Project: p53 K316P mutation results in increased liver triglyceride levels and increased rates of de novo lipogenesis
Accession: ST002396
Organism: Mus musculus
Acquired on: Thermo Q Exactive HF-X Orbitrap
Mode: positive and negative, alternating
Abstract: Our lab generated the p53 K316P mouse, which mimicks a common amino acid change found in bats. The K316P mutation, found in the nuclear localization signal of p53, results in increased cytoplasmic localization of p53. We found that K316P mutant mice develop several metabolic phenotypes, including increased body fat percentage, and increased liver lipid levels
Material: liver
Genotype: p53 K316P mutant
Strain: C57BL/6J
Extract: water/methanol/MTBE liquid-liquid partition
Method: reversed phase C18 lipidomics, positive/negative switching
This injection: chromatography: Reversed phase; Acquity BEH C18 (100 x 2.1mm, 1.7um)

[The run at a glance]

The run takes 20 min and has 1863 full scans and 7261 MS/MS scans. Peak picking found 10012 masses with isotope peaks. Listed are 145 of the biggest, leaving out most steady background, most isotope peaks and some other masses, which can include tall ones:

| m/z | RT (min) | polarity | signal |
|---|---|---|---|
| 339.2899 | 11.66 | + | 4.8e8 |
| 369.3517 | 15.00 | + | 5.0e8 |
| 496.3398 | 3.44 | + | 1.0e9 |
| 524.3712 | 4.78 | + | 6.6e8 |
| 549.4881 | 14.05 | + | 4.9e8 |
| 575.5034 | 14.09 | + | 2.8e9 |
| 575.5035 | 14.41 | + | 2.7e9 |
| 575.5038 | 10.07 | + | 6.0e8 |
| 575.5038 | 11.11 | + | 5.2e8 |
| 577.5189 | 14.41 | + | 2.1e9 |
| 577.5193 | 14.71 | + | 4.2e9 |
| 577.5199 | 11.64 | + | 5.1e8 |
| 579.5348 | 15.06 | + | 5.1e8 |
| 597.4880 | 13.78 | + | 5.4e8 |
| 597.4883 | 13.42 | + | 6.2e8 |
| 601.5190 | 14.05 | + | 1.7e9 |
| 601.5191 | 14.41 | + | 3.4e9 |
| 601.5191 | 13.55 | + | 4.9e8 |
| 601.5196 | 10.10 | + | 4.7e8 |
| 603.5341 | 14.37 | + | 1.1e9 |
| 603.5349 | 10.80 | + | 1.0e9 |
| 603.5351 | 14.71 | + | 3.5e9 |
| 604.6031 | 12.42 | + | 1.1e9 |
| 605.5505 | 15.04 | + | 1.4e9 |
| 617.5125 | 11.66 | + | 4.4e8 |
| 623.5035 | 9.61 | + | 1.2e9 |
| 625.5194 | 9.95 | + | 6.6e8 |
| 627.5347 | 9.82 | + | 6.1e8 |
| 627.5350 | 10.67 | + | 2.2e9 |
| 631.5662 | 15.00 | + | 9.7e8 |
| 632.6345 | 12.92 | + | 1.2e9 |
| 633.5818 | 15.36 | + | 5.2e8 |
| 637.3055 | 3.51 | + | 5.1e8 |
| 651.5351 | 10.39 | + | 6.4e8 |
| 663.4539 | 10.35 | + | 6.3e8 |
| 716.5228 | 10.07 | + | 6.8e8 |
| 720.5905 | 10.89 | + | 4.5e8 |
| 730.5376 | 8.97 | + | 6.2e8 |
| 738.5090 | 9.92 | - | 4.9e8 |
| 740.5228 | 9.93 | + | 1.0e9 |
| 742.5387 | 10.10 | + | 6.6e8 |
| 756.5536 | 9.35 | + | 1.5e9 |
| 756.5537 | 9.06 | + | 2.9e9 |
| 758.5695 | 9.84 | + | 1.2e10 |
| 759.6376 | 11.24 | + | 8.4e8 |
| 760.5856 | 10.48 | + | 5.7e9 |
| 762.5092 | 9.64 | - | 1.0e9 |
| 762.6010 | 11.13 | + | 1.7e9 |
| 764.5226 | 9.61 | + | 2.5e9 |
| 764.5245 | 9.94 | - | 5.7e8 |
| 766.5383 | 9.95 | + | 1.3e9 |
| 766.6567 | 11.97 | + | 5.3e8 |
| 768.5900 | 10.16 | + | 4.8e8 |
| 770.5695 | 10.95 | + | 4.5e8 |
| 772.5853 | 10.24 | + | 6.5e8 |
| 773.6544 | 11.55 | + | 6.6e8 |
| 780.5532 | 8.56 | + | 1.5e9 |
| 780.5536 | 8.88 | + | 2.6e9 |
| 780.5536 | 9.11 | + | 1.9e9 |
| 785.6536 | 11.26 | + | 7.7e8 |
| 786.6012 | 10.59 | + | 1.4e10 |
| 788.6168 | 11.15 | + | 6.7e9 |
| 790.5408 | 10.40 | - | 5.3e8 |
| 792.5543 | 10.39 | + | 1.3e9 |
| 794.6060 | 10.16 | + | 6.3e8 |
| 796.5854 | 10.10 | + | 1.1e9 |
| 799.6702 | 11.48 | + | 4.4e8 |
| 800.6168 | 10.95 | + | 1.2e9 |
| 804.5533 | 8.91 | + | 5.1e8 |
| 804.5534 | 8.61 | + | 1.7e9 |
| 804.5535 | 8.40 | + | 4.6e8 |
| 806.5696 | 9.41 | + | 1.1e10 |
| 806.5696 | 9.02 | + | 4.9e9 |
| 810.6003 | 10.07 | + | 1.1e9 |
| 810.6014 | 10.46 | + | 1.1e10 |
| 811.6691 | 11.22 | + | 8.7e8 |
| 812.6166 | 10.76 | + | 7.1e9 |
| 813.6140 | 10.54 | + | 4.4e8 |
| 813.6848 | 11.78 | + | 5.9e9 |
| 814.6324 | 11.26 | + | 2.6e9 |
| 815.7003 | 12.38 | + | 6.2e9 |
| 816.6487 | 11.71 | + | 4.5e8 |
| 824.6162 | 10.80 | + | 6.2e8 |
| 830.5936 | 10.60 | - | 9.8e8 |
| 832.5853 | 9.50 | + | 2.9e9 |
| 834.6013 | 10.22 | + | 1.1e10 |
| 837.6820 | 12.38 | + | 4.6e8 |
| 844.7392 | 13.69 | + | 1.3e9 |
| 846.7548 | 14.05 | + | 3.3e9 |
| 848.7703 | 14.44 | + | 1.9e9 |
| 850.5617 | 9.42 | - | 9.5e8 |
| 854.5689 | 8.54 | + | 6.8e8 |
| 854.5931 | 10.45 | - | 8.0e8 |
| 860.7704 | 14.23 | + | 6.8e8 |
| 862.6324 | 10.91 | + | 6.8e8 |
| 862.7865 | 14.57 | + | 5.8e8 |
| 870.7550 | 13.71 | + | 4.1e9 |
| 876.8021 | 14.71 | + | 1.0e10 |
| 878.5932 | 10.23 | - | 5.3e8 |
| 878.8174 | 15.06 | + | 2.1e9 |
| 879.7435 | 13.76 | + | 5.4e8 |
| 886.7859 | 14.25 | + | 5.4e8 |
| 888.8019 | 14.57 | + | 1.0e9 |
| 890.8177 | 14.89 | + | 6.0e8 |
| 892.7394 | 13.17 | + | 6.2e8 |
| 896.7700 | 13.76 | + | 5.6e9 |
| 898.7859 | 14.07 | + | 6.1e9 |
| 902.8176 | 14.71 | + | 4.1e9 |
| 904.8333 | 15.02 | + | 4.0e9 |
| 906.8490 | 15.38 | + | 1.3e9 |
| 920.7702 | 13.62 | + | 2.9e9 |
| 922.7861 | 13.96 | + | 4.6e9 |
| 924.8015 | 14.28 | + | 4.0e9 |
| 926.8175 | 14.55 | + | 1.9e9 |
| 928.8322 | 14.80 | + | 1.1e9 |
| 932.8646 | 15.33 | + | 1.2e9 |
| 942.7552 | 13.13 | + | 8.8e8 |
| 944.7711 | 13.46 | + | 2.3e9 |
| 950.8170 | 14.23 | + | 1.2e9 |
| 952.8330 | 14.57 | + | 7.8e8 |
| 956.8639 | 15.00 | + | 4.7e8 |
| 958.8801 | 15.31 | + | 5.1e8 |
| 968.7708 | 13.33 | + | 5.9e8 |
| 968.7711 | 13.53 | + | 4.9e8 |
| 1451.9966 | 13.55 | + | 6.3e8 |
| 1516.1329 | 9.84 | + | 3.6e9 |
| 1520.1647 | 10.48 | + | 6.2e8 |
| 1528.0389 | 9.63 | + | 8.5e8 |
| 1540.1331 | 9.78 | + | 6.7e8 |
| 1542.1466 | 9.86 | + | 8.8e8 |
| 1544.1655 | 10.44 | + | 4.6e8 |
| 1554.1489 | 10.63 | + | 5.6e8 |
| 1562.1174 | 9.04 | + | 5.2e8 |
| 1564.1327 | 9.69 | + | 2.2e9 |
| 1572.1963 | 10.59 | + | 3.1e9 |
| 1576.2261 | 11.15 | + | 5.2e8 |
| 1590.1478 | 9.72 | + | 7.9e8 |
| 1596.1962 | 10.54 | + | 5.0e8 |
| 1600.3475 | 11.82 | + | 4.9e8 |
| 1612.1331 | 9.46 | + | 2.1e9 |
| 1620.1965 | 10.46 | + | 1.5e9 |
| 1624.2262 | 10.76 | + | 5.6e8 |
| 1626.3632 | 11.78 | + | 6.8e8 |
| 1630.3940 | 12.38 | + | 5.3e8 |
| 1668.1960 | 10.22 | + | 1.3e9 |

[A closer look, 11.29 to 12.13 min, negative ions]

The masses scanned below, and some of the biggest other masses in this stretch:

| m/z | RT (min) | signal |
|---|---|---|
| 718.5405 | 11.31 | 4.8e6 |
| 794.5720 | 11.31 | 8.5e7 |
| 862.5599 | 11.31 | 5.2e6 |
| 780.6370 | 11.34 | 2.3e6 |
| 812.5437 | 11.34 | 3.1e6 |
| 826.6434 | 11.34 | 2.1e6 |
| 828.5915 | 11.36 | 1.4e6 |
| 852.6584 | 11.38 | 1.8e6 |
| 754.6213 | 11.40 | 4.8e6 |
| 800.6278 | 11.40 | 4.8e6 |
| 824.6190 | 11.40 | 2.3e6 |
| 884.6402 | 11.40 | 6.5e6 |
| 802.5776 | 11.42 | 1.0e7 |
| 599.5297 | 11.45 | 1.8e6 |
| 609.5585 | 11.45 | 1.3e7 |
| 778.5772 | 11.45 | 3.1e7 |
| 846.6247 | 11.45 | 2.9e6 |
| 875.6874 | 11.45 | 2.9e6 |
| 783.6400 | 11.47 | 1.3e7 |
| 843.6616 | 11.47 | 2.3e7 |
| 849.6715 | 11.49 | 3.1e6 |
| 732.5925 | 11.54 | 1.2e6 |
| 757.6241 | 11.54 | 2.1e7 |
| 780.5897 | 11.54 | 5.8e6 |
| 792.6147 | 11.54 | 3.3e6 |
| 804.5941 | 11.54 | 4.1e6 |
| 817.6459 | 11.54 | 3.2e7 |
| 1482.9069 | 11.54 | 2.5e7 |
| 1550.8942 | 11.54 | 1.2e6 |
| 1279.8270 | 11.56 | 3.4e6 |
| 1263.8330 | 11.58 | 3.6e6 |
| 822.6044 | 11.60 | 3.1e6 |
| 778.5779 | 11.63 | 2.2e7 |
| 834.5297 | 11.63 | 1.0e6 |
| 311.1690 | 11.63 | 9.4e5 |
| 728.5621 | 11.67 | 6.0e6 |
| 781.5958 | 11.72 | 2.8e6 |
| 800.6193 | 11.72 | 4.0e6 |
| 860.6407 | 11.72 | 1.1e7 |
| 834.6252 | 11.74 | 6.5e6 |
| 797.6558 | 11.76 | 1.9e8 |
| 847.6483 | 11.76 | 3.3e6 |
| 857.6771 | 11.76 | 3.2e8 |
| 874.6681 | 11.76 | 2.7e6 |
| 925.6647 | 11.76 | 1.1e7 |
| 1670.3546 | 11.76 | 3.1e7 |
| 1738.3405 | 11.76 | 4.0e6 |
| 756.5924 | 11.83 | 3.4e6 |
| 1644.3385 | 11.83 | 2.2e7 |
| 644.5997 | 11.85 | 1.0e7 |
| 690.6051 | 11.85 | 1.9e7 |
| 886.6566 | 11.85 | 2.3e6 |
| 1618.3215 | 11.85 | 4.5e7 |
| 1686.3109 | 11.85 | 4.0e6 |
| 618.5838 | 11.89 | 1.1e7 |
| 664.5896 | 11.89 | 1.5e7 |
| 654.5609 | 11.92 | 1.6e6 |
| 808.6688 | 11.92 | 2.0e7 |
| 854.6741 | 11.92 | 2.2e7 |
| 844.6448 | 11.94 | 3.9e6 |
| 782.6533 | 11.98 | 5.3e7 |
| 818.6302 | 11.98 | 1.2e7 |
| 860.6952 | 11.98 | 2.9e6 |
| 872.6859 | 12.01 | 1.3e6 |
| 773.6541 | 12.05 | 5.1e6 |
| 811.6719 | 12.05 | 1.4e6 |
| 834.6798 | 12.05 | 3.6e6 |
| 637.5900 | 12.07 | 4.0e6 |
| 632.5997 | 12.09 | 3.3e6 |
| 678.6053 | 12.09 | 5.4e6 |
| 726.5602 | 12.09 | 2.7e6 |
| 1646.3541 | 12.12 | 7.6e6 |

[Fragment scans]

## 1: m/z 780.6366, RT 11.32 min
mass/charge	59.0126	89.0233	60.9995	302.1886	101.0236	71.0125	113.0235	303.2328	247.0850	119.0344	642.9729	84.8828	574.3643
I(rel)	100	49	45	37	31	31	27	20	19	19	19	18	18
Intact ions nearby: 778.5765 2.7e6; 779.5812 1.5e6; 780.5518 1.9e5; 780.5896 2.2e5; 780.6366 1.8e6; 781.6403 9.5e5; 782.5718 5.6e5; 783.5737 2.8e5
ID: Ion formula probably C46H86NO8-. Another ion of the same compound would help confirm this.

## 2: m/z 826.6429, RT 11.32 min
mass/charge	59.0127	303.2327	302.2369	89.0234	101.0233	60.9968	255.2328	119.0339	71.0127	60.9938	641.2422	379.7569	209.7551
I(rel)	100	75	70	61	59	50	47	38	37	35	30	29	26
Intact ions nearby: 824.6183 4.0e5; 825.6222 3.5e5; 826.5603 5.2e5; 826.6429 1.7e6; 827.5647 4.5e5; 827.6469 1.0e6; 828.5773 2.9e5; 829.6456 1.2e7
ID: Ion formula C47H88NO10-; adduct and structure open. Another ion of the same compound would help confirm this.

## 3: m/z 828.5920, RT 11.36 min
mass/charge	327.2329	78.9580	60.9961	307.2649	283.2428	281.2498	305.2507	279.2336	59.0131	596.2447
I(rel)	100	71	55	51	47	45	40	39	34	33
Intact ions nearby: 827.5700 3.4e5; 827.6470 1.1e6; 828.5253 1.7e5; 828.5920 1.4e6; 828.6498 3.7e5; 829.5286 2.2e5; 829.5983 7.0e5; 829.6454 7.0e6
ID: A weak lead: PE O-44:8, C49H84NO7P, [M-H]-. This scan alone may not settle the call. Estimated probability 0.54.
Peaks: 59.0131 = C2H3O2-; 279.2336 = C18H31O2-; 281.2498 = C18H33O2-; 305.2507 = C20H33O2-; 307.2649 = C20H35O2-

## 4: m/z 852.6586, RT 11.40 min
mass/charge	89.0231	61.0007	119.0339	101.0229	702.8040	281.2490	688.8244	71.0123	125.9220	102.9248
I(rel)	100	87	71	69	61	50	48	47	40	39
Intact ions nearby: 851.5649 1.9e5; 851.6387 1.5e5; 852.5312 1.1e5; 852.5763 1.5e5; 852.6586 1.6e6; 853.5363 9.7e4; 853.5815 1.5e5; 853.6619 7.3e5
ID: Ion formula probably C49H90NO10-. Some main peaks are unassigned, so the spectrum may be mixed.

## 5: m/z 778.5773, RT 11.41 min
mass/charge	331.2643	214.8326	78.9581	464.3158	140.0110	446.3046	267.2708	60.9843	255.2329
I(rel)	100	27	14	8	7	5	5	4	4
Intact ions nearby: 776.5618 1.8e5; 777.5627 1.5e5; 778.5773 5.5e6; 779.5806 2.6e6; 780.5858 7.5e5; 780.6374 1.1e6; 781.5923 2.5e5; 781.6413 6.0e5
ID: A weak lead: PE O-40:5, C45H82NO7P, [M-H]-. Estimated probability 0.50.
Peaks: 267.2708 = C18H35O-; 331.2643 = C22H35O2-; 446.3046 = C23H45NO5P-; 464.3158 = C23H47NO6P-

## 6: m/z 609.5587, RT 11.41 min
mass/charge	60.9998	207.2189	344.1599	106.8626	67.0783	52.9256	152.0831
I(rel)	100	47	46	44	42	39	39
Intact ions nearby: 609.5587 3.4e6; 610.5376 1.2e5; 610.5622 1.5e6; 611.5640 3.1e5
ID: Ion formula C37H73N2O4-; adduct and structure open. Another ion of the same compound would help confirm this. Some main peaks are unassigned, so the spectrum may be mixed.

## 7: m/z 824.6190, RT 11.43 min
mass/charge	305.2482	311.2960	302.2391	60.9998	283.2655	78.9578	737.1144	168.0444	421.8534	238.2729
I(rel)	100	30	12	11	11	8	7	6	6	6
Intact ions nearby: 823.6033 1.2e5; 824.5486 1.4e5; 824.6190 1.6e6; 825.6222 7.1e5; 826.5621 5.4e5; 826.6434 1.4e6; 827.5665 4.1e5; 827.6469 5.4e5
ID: Ion formula C47H87NO8P-; adduct and structure open. Another ion of the same compound would help confirm this.

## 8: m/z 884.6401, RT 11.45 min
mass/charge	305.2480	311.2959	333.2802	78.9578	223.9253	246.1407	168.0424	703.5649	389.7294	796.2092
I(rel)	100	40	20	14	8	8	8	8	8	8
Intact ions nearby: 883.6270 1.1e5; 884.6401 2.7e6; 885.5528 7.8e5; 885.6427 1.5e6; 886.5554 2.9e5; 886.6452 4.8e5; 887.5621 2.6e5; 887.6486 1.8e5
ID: Ion formula C49H91NO10P-; adduct and structure open. This scan alone may not settle the call.

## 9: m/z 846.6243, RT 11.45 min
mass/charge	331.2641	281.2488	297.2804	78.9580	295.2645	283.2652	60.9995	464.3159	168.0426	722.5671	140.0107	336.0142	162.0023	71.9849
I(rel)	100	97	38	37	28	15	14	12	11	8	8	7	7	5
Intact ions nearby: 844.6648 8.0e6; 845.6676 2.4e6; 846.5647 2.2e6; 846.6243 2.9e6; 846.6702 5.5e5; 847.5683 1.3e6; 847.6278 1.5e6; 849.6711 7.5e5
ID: Ion C46H89NO10P-, likely [M+HCOO]- of C45H88NO8P; structure open. Estimated probability 0.90. Likely class: Glycerophospholipids. This scan alone may not settle the call.
Peaks: 168.0426 = C8H8O4-•; 281.2488 = C18H33O2-; 283.2652 = C18H35O2-; 295.2645 = C19H35O2-; 297.2804 = C19H37O2-; 331.2641 = C22H35O2-; 464.3159 = C23H47NO6P-

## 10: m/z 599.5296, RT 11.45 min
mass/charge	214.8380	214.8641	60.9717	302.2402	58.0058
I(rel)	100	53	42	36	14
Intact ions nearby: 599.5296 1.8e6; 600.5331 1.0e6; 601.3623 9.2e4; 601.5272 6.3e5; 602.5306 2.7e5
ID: Likely inorganic or metal-containing ion. Estimated probability 0.65.

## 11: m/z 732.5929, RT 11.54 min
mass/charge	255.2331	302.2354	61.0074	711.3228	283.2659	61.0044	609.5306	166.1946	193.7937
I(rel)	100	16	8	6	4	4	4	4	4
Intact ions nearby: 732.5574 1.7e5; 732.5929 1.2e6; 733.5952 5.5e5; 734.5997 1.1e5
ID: A weak lead: PE O-36:0, C41H84NO7P, [M-H]-. Estimated probability 0.70.
Peaks: 255.2331 = C16H31O2-; 283.2659 = C18H35O2-; 302.2354 = C16H32NO4-

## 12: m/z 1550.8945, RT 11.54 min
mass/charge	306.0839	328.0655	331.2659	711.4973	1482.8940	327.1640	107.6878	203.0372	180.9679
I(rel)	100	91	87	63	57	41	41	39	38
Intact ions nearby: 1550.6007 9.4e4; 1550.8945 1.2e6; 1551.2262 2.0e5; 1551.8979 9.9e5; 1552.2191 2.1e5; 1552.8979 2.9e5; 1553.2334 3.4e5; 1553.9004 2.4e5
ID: Ion formula probably C74H133N3NaO29-. Another ion of the same compound would help confirm this. Estimated probability 0.61.
Peaks: 306.0839 = C11H16NO9-; 327.1640 = C23H21NO-•; 331.2659 = C22H35O2-

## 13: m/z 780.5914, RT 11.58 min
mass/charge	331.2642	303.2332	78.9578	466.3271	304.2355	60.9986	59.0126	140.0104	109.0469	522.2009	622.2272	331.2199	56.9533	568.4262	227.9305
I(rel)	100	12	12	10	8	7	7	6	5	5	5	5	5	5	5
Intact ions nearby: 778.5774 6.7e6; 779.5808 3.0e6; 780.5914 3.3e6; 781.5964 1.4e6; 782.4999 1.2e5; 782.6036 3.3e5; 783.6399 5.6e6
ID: A weak lead: PE O-40:4, C45H84NO7P, [M-H]-. This spectrum alone may not be enough to confirm it. Estimated probability 0.68.
Peaks: 303.2332 = C20H31O2-; 331.2642 = C22H35O2-

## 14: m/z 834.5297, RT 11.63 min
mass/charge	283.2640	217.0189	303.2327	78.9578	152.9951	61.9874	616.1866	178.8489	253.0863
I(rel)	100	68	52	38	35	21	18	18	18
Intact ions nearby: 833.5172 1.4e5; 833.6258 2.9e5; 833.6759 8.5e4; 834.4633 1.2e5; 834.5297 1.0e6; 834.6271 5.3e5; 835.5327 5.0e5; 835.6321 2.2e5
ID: Ion formula C46H77NO10P-; adduct and structure open.

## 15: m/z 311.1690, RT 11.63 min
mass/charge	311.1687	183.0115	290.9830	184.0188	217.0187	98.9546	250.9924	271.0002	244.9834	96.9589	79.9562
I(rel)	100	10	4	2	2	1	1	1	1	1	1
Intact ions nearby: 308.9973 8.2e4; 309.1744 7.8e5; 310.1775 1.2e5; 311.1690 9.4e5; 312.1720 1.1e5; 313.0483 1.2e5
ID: Ion formula C17H27O3S-; adduct and structure open.

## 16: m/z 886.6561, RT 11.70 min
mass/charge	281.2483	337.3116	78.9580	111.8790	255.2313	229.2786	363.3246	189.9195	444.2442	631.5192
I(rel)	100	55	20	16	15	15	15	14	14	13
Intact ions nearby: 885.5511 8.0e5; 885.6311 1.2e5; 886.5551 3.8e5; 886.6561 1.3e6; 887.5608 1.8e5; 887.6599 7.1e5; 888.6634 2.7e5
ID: Ion formula probably C49H93NO10P-.

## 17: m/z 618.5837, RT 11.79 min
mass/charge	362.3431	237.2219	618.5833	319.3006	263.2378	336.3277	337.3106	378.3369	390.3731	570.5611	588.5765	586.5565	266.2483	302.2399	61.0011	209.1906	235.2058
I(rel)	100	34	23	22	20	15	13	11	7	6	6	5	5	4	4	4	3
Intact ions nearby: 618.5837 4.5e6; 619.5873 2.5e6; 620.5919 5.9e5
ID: A weak lead: Cer 40:2;O2, C40H77NO3, [M-H]-. Another ion of the same compound would help confirm this. Estimated probability 0.68.
Peaks: 263.2378 = C18H31O-; 319.3006 = C22H39O-; 336.3277 = C22H42NO-; 362.3431 = C24H44NO-; 586.5565 = C39H72NO2- (CH4O lost); 588.5765 = C39H74NO2- (CH2O lost); 618.5833 = C40H76NO3- (precursor)

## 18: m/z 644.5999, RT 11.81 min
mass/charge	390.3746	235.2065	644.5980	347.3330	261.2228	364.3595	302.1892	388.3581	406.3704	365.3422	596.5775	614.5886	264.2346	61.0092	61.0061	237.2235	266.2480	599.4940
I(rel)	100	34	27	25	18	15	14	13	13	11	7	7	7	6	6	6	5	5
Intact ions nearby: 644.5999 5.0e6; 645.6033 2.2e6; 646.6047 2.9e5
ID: A weak lead: Cer 42:3;O2, C42H79NO3, [M-H]-. Estimated probability 0.64.
Peaks: 235.2065 = C16H27O-; 237.2235 = C16H29O-; 261.2228 = C18H29O-; 264.2346 = C17H30NO-; 347.3330 = C24H43O-; 364.3595 = C24H46NO-; 365.3422 = C24H45O2-; 390.3746 = C26H48NO-; 406.3704 = C26H48NO2-; 596.5775 = C41H74NO- (CH4O2 lost); 614.5886 = C41H76NO2- (CH2O lost); 644.5980 = C42H78NO3- (precursor)

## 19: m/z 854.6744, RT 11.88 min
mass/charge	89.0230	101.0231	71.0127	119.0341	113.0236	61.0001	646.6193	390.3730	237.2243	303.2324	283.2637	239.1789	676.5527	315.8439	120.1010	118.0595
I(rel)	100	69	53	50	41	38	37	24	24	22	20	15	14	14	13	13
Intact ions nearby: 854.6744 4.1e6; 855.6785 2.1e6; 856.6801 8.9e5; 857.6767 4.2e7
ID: Ion formula probably C49H92NO10-.

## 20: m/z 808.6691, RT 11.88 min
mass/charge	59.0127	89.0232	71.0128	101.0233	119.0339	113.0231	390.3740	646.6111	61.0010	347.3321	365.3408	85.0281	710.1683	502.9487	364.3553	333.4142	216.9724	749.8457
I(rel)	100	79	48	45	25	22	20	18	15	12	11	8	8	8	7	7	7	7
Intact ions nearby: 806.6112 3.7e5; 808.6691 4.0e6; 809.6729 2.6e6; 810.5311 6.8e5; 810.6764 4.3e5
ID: Comes out with scan 19, and the two masses fit one molecule, C48H91NO8, as [M+HCOO]- there and [M-H]- here. So this ion is probably C48H90NO8-.

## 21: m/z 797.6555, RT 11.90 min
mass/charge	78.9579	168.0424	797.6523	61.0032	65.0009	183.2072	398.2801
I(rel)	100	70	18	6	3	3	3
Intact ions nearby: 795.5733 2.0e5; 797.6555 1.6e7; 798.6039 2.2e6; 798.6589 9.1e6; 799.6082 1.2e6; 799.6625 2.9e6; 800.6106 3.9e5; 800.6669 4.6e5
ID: Ion formula probably C46H90N2O6P-.

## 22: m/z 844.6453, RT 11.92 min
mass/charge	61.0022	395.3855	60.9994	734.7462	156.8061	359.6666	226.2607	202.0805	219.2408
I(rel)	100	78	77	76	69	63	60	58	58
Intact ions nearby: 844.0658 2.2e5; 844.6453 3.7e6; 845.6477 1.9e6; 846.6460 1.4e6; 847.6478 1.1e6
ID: Appears at about the same time as scan 19, and together they fit one molecule, C48H91NO8, as [M+HCOO]- there and [M+Cl]- here. The ion is then C48H91ClNO8-.

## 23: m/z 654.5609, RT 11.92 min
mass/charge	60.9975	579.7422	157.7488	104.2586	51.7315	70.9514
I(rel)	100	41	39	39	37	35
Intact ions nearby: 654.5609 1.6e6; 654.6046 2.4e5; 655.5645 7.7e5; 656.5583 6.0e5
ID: Comes out with scan 17, and together they fit one molecule, C40H77NO3, as [M-H]- there and [M+Cl]- here. So this ion is probably C40H77ClNO3-.

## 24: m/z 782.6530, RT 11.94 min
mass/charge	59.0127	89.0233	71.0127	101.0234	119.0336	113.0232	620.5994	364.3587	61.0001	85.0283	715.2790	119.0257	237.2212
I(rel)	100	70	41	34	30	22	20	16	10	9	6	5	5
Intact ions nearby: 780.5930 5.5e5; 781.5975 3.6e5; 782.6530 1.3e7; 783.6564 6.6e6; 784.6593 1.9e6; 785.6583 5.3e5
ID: Ion formula C46H88NO8-; adduct and structure open. This scan alone may not settle the call.

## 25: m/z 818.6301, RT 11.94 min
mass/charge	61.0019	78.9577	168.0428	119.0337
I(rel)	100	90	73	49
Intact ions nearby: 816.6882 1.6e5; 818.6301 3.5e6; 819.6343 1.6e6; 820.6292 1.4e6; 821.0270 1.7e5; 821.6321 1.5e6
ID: Ion formula probably C45H89NO9P-.

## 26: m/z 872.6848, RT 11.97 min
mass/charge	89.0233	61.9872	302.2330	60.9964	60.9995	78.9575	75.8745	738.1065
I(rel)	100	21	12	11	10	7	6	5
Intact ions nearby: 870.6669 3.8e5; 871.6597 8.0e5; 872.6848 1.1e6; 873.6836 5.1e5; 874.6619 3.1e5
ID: Ion formula probably C49H94NO11-. This scan alone may not settle the call.

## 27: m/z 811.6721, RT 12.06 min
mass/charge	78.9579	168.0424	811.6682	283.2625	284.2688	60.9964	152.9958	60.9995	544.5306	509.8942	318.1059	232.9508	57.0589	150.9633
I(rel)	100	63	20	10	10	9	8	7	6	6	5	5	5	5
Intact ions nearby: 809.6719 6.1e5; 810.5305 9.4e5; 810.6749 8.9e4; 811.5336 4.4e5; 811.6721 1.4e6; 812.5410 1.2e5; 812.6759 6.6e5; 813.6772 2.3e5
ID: Ion formula probably C47H92N2O6P-.

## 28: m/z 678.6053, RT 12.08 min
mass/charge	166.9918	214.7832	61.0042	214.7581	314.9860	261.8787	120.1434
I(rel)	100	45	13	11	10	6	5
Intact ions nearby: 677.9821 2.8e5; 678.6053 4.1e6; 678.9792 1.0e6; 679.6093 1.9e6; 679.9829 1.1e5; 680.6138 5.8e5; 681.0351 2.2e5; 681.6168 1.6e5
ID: Ion formula C42H80NO5-; adduct and structure open. Another ion of the same compound would help confirm this. Some main peaks are unassigned, so the spectrum may be mixed.

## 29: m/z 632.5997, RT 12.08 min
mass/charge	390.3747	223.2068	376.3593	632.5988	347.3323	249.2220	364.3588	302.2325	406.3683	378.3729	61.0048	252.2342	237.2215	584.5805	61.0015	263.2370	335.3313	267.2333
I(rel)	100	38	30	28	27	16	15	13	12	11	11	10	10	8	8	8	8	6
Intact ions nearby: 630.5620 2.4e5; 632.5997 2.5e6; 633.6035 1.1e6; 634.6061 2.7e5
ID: Lipid Cer 41:2;O2 (C41H79NO3, [M-H]-); chains and positions are not fixed. Estimated probability 0.95.
Peaks: 223.2068 = C15H27O-; 252.2342 = C16H30NO-; 267.2333 = C17H31O2-; 347.3323 = C24H43O-; 364.3588 = C24H46NO-; 376.3593 = C25H46NO-; 390.3747 = C26H48NO-; 584.5805 = C40H74NO- (CH4O2 lost); 632.5988 = C41H78NO3- (precursor)

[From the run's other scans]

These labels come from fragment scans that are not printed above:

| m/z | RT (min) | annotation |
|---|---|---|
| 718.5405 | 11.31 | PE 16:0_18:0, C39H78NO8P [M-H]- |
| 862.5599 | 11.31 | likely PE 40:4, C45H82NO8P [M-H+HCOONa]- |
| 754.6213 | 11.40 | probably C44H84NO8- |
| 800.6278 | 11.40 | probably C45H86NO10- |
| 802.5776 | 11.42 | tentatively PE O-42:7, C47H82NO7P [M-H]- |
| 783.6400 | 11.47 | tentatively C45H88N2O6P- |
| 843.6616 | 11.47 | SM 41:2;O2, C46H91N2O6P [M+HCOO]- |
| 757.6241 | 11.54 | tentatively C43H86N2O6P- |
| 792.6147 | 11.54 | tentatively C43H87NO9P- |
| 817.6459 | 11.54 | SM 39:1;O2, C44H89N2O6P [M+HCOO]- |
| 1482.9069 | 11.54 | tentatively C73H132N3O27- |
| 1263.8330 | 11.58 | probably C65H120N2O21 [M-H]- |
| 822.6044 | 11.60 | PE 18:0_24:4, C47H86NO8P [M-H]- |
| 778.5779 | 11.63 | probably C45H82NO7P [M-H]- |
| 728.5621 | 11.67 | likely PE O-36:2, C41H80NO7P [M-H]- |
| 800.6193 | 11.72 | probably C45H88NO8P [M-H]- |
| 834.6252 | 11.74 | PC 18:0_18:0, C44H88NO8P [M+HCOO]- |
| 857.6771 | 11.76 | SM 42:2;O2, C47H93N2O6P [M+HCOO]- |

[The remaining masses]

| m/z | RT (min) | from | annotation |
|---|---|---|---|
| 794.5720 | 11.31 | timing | probably [M-H]- of the molecule that gives 862.5599 (likely PE 40:4) |
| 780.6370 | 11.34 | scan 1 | tentatively C46H86NO8- |
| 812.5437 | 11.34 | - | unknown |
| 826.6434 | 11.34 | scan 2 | probably C47H88NO10- |
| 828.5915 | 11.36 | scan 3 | tentatively PE O-44:8, C49H84NO7P [M-H]- |
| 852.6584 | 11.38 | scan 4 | tentatively C49H90NO10- (the spectrum may be mixed) |
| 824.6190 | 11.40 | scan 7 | probably C47H87NO8P- |
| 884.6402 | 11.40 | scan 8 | probably C49H91NO10P- |
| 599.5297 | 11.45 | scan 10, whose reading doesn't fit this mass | unknown |
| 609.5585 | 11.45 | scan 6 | probably C37H73N2O4- (the spectrum may be mixed) |
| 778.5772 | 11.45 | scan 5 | tentatively PE O-40:5, C45H82NO7P [M-H]- |
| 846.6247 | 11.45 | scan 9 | probably C45H88NO8P [M+HCOO]- |
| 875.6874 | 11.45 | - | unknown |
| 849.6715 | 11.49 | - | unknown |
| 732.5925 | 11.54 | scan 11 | tentatively PE O-36:0, C41H84NO7P [M-H]- |
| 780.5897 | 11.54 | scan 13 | tentatively PE O-40:4, C45H84NO7P [M-H]- |
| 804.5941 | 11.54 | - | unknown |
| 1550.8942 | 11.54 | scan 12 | tentatively C74H133N3NaO29- |
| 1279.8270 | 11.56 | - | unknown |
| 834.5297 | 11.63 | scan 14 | probably C46H77NO10P- |
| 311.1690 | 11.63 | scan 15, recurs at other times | probably C17H27O3S- (perhaps background, or a peak's tail) |
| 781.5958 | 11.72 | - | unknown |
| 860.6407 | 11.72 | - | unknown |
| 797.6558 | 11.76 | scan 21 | tentatively C46H90N2O6P- |
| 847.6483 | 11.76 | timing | probably [M+Cl]- of the molecule that gives 857.6771 (SM 42:2;O2) |
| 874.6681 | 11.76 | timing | probably [M+NO3]- of the molecule that gives 857.6771 (SM 42:2;O2) |
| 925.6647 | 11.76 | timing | probably [M+HCOO+HCOONa]- of the molecule that gives 857.6771 (SM 42:2;O2) |
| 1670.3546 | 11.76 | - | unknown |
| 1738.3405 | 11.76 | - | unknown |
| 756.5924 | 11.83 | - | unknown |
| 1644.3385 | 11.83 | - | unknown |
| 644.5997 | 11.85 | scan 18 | tentatively Cer 42:3;O2, C42H79NO3 [M-H]- |
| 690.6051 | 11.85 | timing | probably [M+HCOO]- of the molecule that gives 644.5997 (tentatively Cer 42:3;O2) |
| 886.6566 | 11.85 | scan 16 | tentatively C49H93NO10P- |
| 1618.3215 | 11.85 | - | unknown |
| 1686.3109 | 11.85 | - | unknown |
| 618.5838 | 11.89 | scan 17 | tentatively Cer 40:2;O2, C40H77NO3 [M-H]- |
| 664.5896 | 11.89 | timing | probably [M+HCOO]- of the molecule that gives 618.5838 (tentatively Cer 40:2;O2) |
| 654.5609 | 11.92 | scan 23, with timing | probably [M+Cl]- of the molecule that gives 618.5838 (tentatively Cer 40:2;O2) |
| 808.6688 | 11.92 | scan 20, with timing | probably [M-H]- of the molecule that gives 854.6741 (tentatively C48H91NO8) |
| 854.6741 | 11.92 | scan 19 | tentatively C49H92NO10-, which with 808.6688 and 844.6448 fits [M+HCOO]- of C48H91NO8 |
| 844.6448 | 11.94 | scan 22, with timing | probably [M+Cl]- of the molecule that gives 854.6741 (tentatively C48H91NO8) |
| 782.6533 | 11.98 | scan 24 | probably C46H88NO8- |
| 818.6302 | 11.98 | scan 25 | tentatively C45H89NO9P- |
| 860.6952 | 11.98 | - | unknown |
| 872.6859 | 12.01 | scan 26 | tentatively C49H94NO11- |
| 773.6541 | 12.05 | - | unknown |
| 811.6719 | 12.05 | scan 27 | tentatively C47H92N2O6P- |
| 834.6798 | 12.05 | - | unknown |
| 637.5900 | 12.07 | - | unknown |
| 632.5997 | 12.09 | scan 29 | Cer 41:2;O2, C41H79NO3 [M-H]- |
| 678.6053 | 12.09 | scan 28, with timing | probably [M+HCOO]- of the molecule that gives 632.5997 (Cer 41:2;O2) |
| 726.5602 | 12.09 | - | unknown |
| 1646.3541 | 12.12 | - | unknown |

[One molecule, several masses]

- At 11.31 min, 2 masses probably come from one molecule, likely PE 40:4 (C45H82NO8P): 862.5599 [M-H+HCOONa]- and 794.5720 [M-H]-.
- At 11.76 min, 4 masses probably come from one molecule, SM 42:2;O2 (C47H93N2O6P): 857.6771 [M+HCOO]-, 847.6483 [M+Cl]-, 874.6681 [M+NO3]- and 925.6647 [M+HCOO+HCOONa]-.
- At 11.85 min, 2 masses probably come from one molecule, tentatively Cer 42:3;O2 (C42H79NO3): 644.5997 [M-H]- and 690.6051 [M+HCOO]-.
- At 11.89 min, 3 masses probably come from one molecule, tentatively Cer 40:2;O2 (C40H77NO3): 618.5838 [M-H]-, 664.5896 [M+HCOO]- and 654.5609 [M+Cl]-.
- At 11.92 min, 3 masses probably come from one molecule, C48H91NO8: 854.6741 [M+HCOO]-, 808.6688 [M-H]- and 844.6448 [M+Cl]-.
- At 12.09 min, 2 masses probably come from one molecule, Cer 41:2;O2 (C41H79NO3): 632.5997 [M-H]- and 678.6053 [M+HCOO]-.